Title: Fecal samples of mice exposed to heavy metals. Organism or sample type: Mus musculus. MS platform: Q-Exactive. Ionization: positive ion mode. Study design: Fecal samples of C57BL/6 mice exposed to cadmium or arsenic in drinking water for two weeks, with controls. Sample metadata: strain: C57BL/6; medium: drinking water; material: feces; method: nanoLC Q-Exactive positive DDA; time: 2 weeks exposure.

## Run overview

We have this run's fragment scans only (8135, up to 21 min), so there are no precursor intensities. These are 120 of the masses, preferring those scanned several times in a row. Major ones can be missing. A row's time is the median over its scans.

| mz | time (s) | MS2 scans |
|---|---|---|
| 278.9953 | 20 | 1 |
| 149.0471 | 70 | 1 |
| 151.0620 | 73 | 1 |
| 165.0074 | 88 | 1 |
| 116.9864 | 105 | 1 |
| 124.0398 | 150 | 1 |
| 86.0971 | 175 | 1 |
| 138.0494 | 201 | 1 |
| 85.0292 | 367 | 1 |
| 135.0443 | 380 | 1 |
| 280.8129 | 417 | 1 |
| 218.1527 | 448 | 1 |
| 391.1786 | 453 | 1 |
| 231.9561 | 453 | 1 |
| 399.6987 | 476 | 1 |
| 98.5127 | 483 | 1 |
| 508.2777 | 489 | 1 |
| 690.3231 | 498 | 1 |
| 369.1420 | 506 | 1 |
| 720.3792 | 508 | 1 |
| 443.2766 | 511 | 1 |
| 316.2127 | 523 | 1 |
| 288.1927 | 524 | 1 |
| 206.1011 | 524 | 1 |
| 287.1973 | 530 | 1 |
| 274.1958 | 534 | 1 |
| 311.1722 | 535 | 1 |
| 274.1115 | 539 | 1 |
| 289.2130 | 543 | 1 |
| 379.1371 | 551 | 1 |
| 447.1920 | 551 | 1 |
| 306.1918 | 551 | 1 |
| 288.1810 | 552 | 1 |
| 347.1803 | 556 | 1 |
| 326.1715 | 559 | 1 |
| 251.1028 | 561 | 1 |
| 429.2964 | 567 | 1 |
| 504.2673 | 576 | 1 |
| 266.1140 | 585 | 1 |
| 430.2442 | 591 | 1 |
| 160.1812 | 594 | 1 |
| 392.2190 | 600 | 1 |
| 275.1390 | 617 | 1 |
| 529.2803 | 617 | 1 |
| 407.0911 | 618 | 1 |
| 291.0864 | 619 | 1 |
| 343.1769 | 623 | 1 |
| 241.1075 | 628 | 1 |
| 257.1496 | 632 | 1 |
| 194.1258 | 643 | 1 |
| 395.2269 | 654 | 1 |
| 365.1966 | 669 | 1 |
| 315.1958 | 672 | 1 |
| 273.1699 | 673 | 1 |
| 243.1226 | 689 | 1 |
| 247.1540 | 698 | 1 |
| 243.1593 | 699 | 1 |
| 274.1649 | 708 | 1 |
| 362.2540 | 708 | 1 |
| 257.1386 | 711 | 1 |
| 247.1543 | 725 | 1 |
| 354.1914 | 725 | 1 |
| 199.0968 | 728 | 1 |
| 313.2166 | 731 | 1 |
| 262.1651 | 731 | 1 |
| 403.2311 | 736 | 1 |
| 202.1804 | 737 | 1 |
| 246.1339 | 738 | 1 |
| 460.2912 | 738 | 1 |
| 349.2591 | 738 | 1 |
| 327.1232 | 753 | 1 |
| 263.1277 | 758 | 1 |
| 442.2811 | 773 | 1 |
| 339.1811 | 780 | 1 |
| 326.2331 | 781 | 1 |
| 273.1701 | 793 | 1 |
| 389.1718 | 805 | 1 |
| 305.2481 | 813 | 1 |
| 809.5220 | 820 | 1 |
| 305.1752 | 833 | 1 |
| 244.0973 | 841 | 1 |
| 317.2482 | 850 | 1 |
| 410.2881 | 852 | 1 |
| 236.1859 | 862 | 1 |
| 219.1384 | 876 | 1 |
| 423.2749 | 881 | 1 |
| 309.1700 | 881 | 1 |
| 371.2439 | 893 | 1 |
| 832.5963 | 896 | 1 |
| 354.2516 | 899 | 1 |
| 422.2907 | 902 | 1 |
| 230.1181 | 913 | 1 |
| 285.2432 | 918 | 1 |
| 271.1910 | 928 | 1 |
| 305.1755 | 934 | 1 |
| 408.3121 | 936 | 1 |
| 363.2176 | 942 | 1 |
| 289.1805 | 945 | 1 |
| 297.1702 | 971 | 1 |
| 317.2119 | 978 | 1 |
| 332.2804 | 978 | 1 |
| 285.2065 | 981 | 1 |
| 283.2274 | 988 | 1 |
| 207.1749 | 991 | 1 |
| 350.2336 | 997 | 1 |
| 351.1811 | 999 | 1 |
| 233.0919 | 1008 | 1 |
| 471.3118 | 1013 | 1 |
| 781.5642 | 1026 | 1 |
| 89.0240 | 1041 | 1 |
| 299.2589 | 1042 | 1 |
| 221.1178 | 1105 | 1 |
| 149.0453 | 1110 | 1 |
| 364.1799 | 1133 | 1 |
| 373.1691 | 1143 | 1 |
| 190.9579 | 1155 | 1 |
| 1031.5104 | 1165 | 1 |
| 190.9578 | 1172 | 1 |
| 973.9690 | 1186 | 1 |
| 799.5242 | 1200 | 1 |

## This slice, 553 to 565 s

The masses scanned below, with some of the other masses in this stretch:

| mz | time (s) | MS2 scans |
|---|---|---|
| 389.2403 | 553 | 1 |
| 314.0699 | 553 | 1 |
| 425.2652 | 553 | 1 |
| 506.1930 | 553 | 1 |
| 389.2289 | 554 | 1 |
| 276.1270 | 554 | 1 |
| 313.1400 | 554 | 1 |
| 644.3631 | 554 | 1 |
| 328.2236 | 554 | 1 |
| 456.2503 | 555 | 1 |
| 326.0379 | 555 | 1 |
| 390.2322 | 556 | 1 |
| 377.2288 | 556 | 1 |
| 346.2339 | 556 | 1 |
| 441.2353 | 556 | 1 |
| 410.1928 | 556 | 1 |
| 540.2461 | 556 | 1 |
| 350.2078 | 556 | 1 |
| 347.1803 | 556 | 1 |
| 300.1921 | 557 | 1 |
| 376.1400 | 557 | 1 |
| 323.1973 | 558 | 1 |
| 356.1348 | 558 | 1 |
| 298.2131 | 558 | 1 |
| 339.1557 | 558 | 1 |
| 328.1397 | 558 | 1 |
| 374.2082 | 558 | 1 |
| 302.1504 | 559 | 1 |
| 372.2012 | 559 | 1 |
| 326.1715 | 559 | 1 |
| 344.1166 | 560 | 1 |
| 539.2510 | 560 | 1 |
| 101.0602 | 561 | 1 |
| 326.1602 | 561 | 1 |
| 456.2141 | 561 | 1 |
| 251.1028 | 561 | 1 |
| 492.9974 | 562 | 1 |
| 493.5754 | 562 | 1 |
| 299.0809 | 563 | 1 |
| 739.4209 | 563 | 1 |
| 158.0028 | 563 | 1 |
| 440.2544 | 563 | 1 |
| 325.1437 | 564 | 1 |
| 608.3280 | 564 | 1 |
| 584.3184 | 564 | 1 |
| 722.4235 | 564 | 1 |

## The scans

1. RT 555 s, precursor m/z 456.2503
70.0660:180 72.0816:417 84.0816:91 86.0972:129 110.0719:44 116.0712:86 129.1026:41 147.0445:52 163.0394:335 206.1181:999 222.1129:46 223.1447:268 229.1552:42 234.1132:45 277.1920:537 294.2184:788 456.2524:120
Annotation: Likely formula C25H33N3O5 ([M+H]+, ion C25H34N3O5+). Estimated probability 0.97.
Assigned peaks: m/z 456.2524 C25H34N3O5+ precursor; m/z 294.2184 C16H28N3O2+; m/z 277.1920 C16H25N2O2+; m/z 234.1132 C13H16NO3+; m/z 229.1552 C11H21N2O3+; m/z 223.1447 C12H19N2O2+; m/z 222.1129 C12H16NO3+; m/z 206.1181 C12H16NO2+; m/z 163.0394 C9H7O3+; m/z 147.0445 C9H7O2+; m/z 129.1026 C6H13N2O+; m/z 116.0712 C5H10NO2+; m/z 110.0719 C5H8N3+; m/z 86.0972 C5H12N+; m/z 84.0816 C5H10N+; m/z 72.0816 C4H10N+; m/z 70.0660 C4H8N+
Possible structures for C25H33N3O5 [M+H]+ (probability): NCCCCN(CCCNC(=O)CCc1ccc(O)cc1)C(=O)C=Cc1ccc(O)c(O)c1 (in silico): 0.12; O=C(C=Cc1ccc(O)c(O)c1)NCCCCNCCCNC(=O)CCc1ccc(O)cc1 (in silico): 0.05; none of these: 0.83

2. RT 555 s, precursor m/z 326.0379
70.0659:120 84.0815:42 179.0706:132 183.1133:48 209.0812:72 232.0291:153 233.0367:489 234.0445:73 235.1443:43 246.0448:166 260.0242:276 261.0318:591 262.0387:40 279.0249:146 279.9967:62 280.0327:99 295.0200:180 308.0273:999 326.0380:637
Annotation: [M+H]+ of C11H11N5O3S2; best candidate, uncertain: Urothion, CSc1c(C(O)CO)sc2nc3nc(N)[nH]c(=O)c3nc12. Estimated probability 0.59. Class: Pteridines and derivatives.
Assigned peaks: m/z 326.0380 C11H12N5O3S2+ precursor; m/z 308.0273 C11H10N5O2S2+ loss of H2O; m/z 295.0200 C10H9N5O2S2+•; m/z 280.0327 C10H10N5OS2+ loss of CH2O2; m/z 279.9967 C9H6N5O2S2+ loss of C2H6O; m/z 279.0249 C10H9N5OS2+•; m/z 261.0318 C10H7N5O2S+•; m/z 260.0242 C10H6N5O2S+; m/z 246.0448 C10H8N5OS+ loss of CH4O2S; m/z 234.0445 C9H8N5OS+ loss of C2H4O2S; m/z 233.0367 C9H7N5OS+•; m/z 232.0291 C9H6N5OS+ loss of C2H6O2S; m/z 70.0659 C4H8N+
Possible structures for C11H11N5O3S2 [M+H]+ (probability): Urothion, CSc1c(C(O)CO)sc2nc3nc(N)[nH]c(=O)c3nc12: 0.59; none of these: 0.41

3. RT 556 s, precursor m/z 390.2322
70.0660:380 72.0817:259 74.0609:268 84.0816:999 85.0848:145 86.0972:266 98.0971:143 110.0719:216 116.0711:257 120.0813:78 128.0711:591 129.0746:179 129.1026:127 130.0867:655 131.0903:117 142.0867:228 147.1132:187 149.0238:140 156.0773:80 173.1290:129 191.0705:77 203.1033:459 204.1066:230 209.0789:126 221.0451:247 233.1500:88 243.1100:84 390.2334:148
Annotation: Likely formula C18H32N2O7 ([M+H]+, ion C18H33N2O7+). Estimated probability 0.80. Class: Carboxylic acids and derivatives. The selected precursor is its M+1 isotope peak.

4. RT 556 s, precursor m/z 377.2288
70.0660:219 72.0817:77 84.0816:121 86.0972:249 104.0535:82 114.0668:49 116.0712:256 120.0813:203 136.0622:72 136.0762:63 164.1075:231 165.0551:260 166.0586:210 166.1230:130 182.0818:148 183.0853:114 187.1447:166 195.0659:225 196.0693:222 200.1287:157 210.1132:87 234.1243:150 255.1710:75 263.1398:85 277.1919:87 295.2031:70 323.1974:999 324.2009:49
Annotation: Formula candidates: C17H33N2O7+ 0.48. Precursor loses 3 H2O to 323.1974. By mass alone: 120.0813 C8H10N+, 116.0712 C5H10NO2+, 86.0972 C5H12N+, 84.0816 C5H10N+, 72.0817 C4H10N+, 70.0660 C4H8N+. Possible markers: 120.0813 (phenylalanine immonium), 86.0972 (leucine or isoleucine immonium), 70.0660 (proline immonium).

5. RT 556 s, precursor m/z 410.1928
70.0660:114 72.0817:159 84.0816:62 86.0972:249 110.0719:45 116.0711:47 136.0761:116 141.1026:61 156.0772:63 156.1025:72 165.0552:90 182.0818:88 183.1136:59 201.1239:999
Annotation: Tentatively Asp-Ile-Tyr, CCC(C)C(NC(=O)C(N)CC(=O)O)C(=O)NC(Cc1ccc(O)cc1)C(=O)O or a related isomer (C19H27N3O7, [M+H]+). Estimated probability 0.52. Class: Polypeptides.
Assigned peaks: m/z 201.1239 C9H17N2O3+; m/z 183.1136 C9H15N2O2+; m/z 182.0818 C9H12NO3+; m/z 165.0552 C9H9O3+; m/z 156.1025 C8H14NO2+; m/z 156.0772 C6H10N3O2+; m/z 141.1026 C7H13N2O+; m/z 136.0761 C8H10NO+; m/z 116.0711 C5H10NO2+; m/z 110.0719 C5H8N3+; m/z 86.0972 C5H12N+; m/z 84.0816 C5H10N+; m/z 72.0817 C4H10N+; m/z 70.0660 C4H8N+
Possible structures for C19H27N3O7 [M+H]+ (probability): Asp-Ile-Tyr, CCC(C)C(NC(=O)C(N)CC(=O)O)C(=O)NC(Cc1ccc(O)cc1)C(=O)O: 0.32; Asp-Leu-Tyr, CC(C)CC(NC(=O)C(N)CC(=O)O)C(=O)NC(Cc1ccc(O)cc1)C(=O)O: 0.08; none of these: 0.60

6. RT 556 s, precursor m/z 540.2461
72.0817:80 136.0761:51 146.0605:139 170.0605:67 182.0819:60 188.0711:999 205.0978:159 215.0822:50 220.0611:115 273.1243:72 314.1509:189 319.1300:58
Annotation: Best ion formula, uncertain: C27H34N5O7+. Estimated probability 0.56.
Assigned peaks: m/z 319.1300 C16H19N2O5+; m/z 314.1509 C17H20N3O3+; m/z 273.1243 C15H17N2O3+; m/z 220.0611 C11H10NO4+; m/z 215.0822 C12H11N2O2+; m/z 205.0978 C11H13N2O2+; m/z 188.0711 C11H10NO2+; m/z 182.0819 C9H12NO3+; m/z 170.0605 C11H8NO+; m/z 146.0605 C9H8NO+; m/z 136.0761 C8H10NO+; m/z 72.0817 C4H10N+

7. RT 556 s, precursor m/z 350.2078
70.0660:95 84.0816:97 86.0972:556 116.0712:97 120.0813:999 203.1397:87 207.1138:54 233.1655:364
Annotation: Tentatively Phe-Ile-Ala, CCC(C)C(NC(=O)C(N)Cc1ccccc1)C(=O)NC(C)C(=O)O or a related isomer (C18H27N3O4, [M+H]+). Estimated probability 0.52. Class: Polypeptides.
Assigned peaks: m/z 233.1655 C14H21N2O+; m/z 207.1138 C11H15N2O2+; m/z 203.1397 C9H19N2O3+; m/z 120.0813 C8H10N+; m/z 116.0712 C5H10NO2+; m/z 86.0972 C5H12N+; m/z 84.0816 C5H10N+; m/z 70.0660 C4H8N+
Possible structures for C18H27N3O4 [M+H]+ (probability): Phe-Ile-Ala, CCC(C)C(NC(=O)C(N)Cc1ccccc1)C(=O)NC(C)C(=O)O: 0.06; Leu-Phe-Ala, CC(C)CC(N)C(=O)NC(Cc1ccccc1)C(=O)NC(C)C(=O)O: 0.06; Ile-Phe-Ala, CCC(C)C(N)C(=O)NC(Cc1ccccc1)C(=O)NC(C)C(=O)O: 0.04; Phe-Ala-Ile, CCC(C)C(NC(=O)C(C)NC(=O)C(N)Cc1ccccc1)C(=O)O: 0.03; none of these: 0.81

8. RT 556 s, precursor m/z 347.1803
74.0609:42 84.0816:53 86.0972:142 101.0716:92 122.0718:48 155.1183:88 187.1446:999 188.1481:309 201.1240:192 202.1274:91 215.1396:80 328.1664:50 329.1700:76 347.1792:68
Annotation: Likely formula C18H23N3O4 ([M+H]+, ion C18H24N3O4+). The selected precursor is its M+1 isotope peak. Estimated probability 0.78.

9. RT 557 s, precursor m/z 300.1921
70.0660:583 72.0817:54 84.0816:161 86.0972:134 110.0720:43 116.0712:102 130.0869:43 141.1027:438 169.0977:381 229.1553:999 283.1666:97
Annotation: Tentatively Ala-Pro-Ile, CCC(C)C(NC(=O)C1CCCN1C(=O)C(C)N)C(=O)O or a related isomer (C14H25N3O4, [M+H]+). Estimated probability 0.53.
Assigned peaks: m/z 283.1666 C14H23N2O4+ loss of NH3; m/z 229.1553 C11H21N2O3+ loss of C3H5NO; m/z 169.0977 C8H13N2O2+; m/z 141.1027 C7H13N2O+; m/z 130.0869 C6H12NO2+; m/z 116.0712 C5H10NO2+; m/z 110.0720 C5H8N3+; m/z 86.0972 C5H12N+; m/z 84.0816 C5H10N+; m/z 72.0817 C4H10N+; m/z 70.0660 C4H8N+
Possible structures for C14H25N3O4 [M+H]+ (probability): Ala-Pro-Ile, CCC(C)C(NC(=O)C1CCCN1C(=O)C(C)N)C(=O)O: 0.48; Ala-Pro-Leu, CC(C)CC(NC(=O)C1CCCN1C(=O)C(C)N)C(=O)O: 0.12; none of these: 0.40

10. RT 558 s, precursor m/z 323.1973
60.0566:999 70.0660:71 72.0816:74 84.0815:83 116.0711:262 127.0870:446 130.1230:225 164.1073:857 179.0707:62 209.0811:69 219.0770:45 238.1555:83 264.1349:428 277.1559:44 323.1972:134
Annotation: Ion formula C17H27N2O4+; adduct and structure open. Estimated probability 0.98. Class: Carboxylic acids and derivatives.
Assigned peaks: m/z 323.1972 C17H27N2O4+ precursor; m/z 277.1559 C15H21N2O3+ loss of C2H6O; m/z 209.0811 C11H13O4+; m/z 179.0707 C10H11O3+; m/z 164.1073 C10H14NO+; m/z 130.1230 C7H16NO+; m/z 127.0870 C6H11N2O+; m/z 116.0711 C5H10NO2+; m/z 84.0815 C5H10N+; m/z 72.0816 C4H10N+; m/z 70.0660 C4H8N+

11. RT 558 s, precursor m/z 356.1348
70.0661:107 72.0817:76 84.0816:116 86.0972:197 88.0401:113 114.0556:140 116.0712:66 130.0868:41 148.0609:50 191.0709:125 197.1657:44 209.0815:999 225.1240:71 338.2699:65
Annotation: Likely formula C16H21NO8 ([M+H]+, ion C16H22NO8+). Estimated probability 0.96. Class: Carboxylic acids and derivatives.
Assigned peaks: m/z 209.0815 C11H13O4+; m/z 191.0709 C11H11O3+; m/z 148.0609 C5H10NO4+; m/z 130.0868 C6H12NO2+; m/z 116.0712 C5H10NO2+; m/z 114.0556 C5H8NO2+; m/z 88.0401 C3H6NO2+; m/z 86.0972 C5H12N+; m/z 84.0816 C5H10N+; m/z 72.0817 C4H10N+; m/z 70.0661 C4H8N+

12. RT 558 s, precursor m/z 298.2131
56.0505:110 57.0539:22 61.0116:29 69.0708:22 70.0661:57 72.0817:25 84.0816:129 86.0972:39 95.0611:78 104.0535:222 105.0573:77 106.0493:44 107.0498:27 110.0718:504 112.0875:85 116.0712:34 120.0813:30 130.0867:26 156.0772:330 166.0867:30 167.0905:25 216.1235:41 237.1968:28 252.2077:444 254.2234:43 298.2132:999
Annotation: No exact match. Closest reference: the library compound, CCCCCCCCC(=O)NC(Cc1c[nH]cn1)C(=O)O ([M+H]+ 296.1969), shifted by +2.0157 (+H2). 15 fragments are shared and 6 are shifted. Likely C15H27N3O3, observed as [M+H]+. The link is tentative.
Assigned peaks: m/z 298.2132 C15H28N3O3+ precursor; m/z 254.2234 C14H28N3O+ loss of CO2; m/z 252.2077 C14H26N3O+ loss of CH2O2; m/z 237.1968 C14H25N2O+ loss of CH3NO2; m/z 156.0772 C6H10N3O2+; m/z 120.0813 C8H10N+; m/z 116.0712 C5H10NO2+; m/z 112.0875 C5H10N3+; m/z 110.0718 C5H8N3+; m/z 107.0498 C7H7O+; m/z 95.0611 C5H7N2+; m/z 86.0972 C5H12N+; m/z 84.0816 C5H10N+; m/z 72.0817 C4H10N+; m/z 70.0661 C4H8N+; m/z 56.0505 C3H6N+

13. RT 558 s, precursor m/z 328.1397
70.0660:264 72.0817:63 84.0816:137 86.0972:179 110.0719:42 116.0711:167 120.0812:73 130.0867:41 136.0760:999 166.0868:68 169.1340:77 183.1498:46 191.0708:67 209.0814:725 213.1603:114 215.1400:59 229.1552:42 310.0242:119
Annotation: Ion formula C15H22NO7+; adduct and structure open. Estimated probability 1.00.
Assigned peaks: m/z 209.0814 C11H13O4+; m/z 191.0708 C11H11O3+; m/z 166.0868 C9H12NO2+; m/z 136.0760 C8H10NO+; m/z 130.0867 C6H12NO2+; m/z 120.0812 C8H10N+; m/z 116.0711 C5H10NO2+; m/z 86.0972 C5H12N+; m/z 84.0816 C5H10N+; m/z 72.0817 C4H10N+; m/z 70.0660 C4H8N+

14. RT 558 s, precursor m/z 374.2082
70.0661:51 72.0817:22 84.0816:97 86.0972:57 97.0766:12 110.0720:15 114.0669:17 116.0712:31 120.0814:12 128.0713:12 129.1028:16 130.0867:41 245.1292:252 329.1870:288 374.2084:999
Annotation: Best ion formula, uncertain: C20H28N3O4+. Estimated probability 0.57.
Assigned peaks: m/z 374.2084 C20H28N3O4+ precursor; m/z 329.1870 C19H25N2O3+ loss of CH3NO; m/z 245.1292 C14H17N2O2+; m/z 130.0867 C6H12NO2+; m/z 129.1028 C6H13N2O+; m/z 128.0713 C6H10NO2+; m/z 120.0814 C8H10N+; m/z 116.0712 C5H10NO2+; m/z 114.0669 C4H8N3O+; m/z 110.0720 C5H8N3+; m/z 97.0766 C5H9N2+; m/z 86.0972 C5H12N+; m/z 84.0816 C5H10N+; m/z 72.0817 C4H10N+; m/z 70.0661 C4H8N+

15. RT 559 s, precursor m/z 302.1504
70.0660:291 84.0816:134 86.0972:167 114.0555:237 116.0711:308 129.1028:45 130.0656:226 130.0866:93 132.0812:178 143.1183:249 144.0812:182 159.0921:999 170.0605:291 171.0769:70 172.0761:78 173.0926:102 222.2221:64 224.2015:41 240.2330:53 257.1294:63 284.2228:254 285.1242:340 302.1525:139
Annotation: Ion formula C16H20N3O3+; adduct and structure open. Estimated probability 1.00. Class: Carboxylic acids and derivatives.
Assigned peaks: m/z 302.1525 C16H20N3O3+ precursor; m/z 285.1242 C16H17N2O3+ loss of NH3; m/z 257.1294 C15H17N2O2+ loss of CH3NO; m/z 173.0926 C7H13N2O3+; m/z 172.0761 C11H10NO+; m/z 171.0769 C7H11N2O3+; m/z 170.0605 C11H8NO+; m/z 159.0921 C10H11N2+; m/z 144.0812 C10H10N+; m/z 143.1183 C7H15N2O+; m/z 132.0812 C9H10N+; m/z 130.0866 C6H12NO2+; m/z 130.0656 C9H8N+; m/z 129.1028 C6H13N2O+; m/z 116.0711 C5H10NO2+; m/z 114.0555 C5H8NO2+; m/z 86.0972 C5H12N+; m/z 84.0816 C5H10N+; m/z 70.0660 C4H8N+

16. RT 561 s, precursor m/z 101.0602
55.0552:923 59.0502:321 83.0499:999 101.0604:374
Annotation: Likely formula C5H8O2 ([M+H]+, ion C5H9O2+). Estimated probability 0.96. Class: Lactones.
Assigned peaks: m/z 101.0604 C5H9O2+ precursor; m/z 83.0499 C5H7O+ loss of H2O; m/z 59.0502 C3H7O+ loss of C2H2O; m/z 55.0552 C4H7+ loss of CH2O2
Possible structures for C5H8O2 [M+H]+ (probability): 5-valerolactone, O=C1CCCCO1: 0.47; pent-2-enoic acid, CCC=CC(=O)O: 0.09; 4-ethyloxetan-2-one, CCC1CC(=O)O1: 0.05; none of these: 0.39

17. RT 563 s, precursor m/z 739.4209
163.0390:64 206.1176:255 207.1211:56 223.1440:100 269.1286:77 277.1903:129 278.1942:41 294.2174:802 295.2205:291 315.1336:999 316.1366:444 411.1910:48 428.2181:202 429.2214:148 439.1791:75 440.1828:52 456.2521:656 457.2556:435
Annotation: Ion C40H52FN10O3+; neutral C40H51FN10O3, RDBE 20; structure open.
Assigned peaks: m/z 428.2181 C19H26N9O3+; m/z 411.1910 C19H23N8O3+

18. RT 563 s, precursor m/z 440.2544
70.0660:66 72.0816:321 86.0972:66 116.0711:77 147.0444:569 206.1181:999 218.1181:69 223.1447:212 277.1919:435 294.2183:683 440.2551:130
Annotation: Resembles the [M+H]+ spectrum of Dicoumaroyl Spermidine (O=C(C=Cc1ccc(O)cc1)NCCCCNCCCNC(=O)C=Cc1ccc(O)cc1, m/z 438.2387); the precursor differs by +H2. 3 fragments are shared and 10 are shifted. Likely C25H33N3O4, observed as [M+H]+. The scaffold is a hypothesis.
Assigned peaks: m/z 440.2551 C25H34N3O4+ precursor; m/z 294.2183 C16H28N3O2+; m/z 277.1919 C16H25N2O2+; m/z 223.1447 C12H19N2O2+; m/z 206.1181 C12H16NO2+; m/z 147.0444 C9H7O2+; m/z 72.0816 C4H10N+

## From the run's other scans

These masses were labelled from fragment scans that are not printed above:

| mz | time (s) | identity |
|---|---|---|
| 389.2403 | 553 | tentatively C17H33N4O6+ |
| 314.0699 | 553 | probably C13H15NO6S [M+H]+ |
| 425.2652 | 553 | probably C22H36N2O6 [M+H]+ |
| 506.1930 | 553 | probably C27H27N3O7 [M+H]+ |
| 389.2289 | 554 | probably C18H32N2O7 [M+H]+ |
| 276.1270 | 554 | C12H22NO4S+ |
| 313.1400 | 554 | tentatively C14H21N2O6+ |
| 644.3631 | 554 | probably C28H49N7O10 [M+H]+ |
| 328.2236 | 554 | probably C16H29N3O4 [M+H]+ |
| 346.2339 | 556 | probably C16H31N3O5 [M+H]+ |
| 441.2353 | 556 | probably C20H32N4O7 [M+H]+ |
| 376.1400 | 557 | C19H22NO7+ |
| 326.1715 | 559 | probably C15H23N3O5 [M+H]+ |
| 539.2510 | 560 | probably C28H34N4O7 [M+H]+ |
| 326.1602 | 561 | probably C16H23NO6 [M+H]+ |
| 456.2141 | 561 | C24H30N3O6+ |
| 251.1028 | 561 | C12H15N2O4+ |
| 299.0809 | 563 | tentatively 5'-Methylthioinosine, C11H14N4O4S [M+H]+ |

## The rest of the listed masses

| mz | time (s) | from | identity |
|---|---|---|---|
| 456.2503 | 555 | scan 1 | probably C25H33N3O5 [M+H]+ |
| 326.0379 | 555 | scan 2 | tentatively Urothion, C11H11N5O3S2 [M+H]+ |
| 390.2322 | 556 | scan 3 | perhaps an isotope peak of C18H33N2O7+ |
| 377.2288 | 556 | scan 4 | unlabelled |
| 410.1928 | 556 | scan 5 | tentatively Asp-Ile-Tyr or an isomer, C19H27N3O7 [M+H]+ |
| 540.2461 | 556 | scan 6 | tentatively C27H34N5O7+ |
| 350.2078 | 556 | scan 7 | tentatively Phe-Ile-Ala or an isomer, C18H27N3O4 [M+H]+ |
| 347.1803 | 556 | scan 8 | perhaps an isotope peak of C18H24N3O4+ |
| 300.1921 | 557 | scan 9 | tentatively Ala-Pro-Ile or an isomer, C14H25N3O4 [M+H]+ |
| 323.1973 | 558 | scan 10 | C17H27N2O4+ |
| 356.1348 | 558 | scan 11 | probably C16H21NO8 [M+H]+ |
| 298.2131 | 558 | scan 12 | probably C15H27N3O3 [M+H]+ |
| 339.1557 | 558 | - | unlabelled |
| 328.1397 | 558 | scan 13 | C15H22NO7+ |
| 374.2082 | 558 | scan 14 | tentatively C20H28N3O4+ |
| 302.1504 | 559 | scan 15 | C16H20N3O3+ |
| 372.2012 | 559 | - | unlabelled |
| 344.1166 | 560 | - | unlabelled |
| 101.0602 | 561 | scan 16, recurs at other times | probably C5H8O2 [M+H]+ (perhaps background, or a peak's tail) |
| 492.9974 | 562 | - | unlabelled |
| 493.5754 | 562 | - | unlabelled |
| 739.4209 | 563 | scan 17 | C40H52FN10O3+ |
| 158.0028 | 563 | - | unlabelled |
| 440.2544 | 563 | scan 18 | probably C25H33N3O4 [M+H]+ |
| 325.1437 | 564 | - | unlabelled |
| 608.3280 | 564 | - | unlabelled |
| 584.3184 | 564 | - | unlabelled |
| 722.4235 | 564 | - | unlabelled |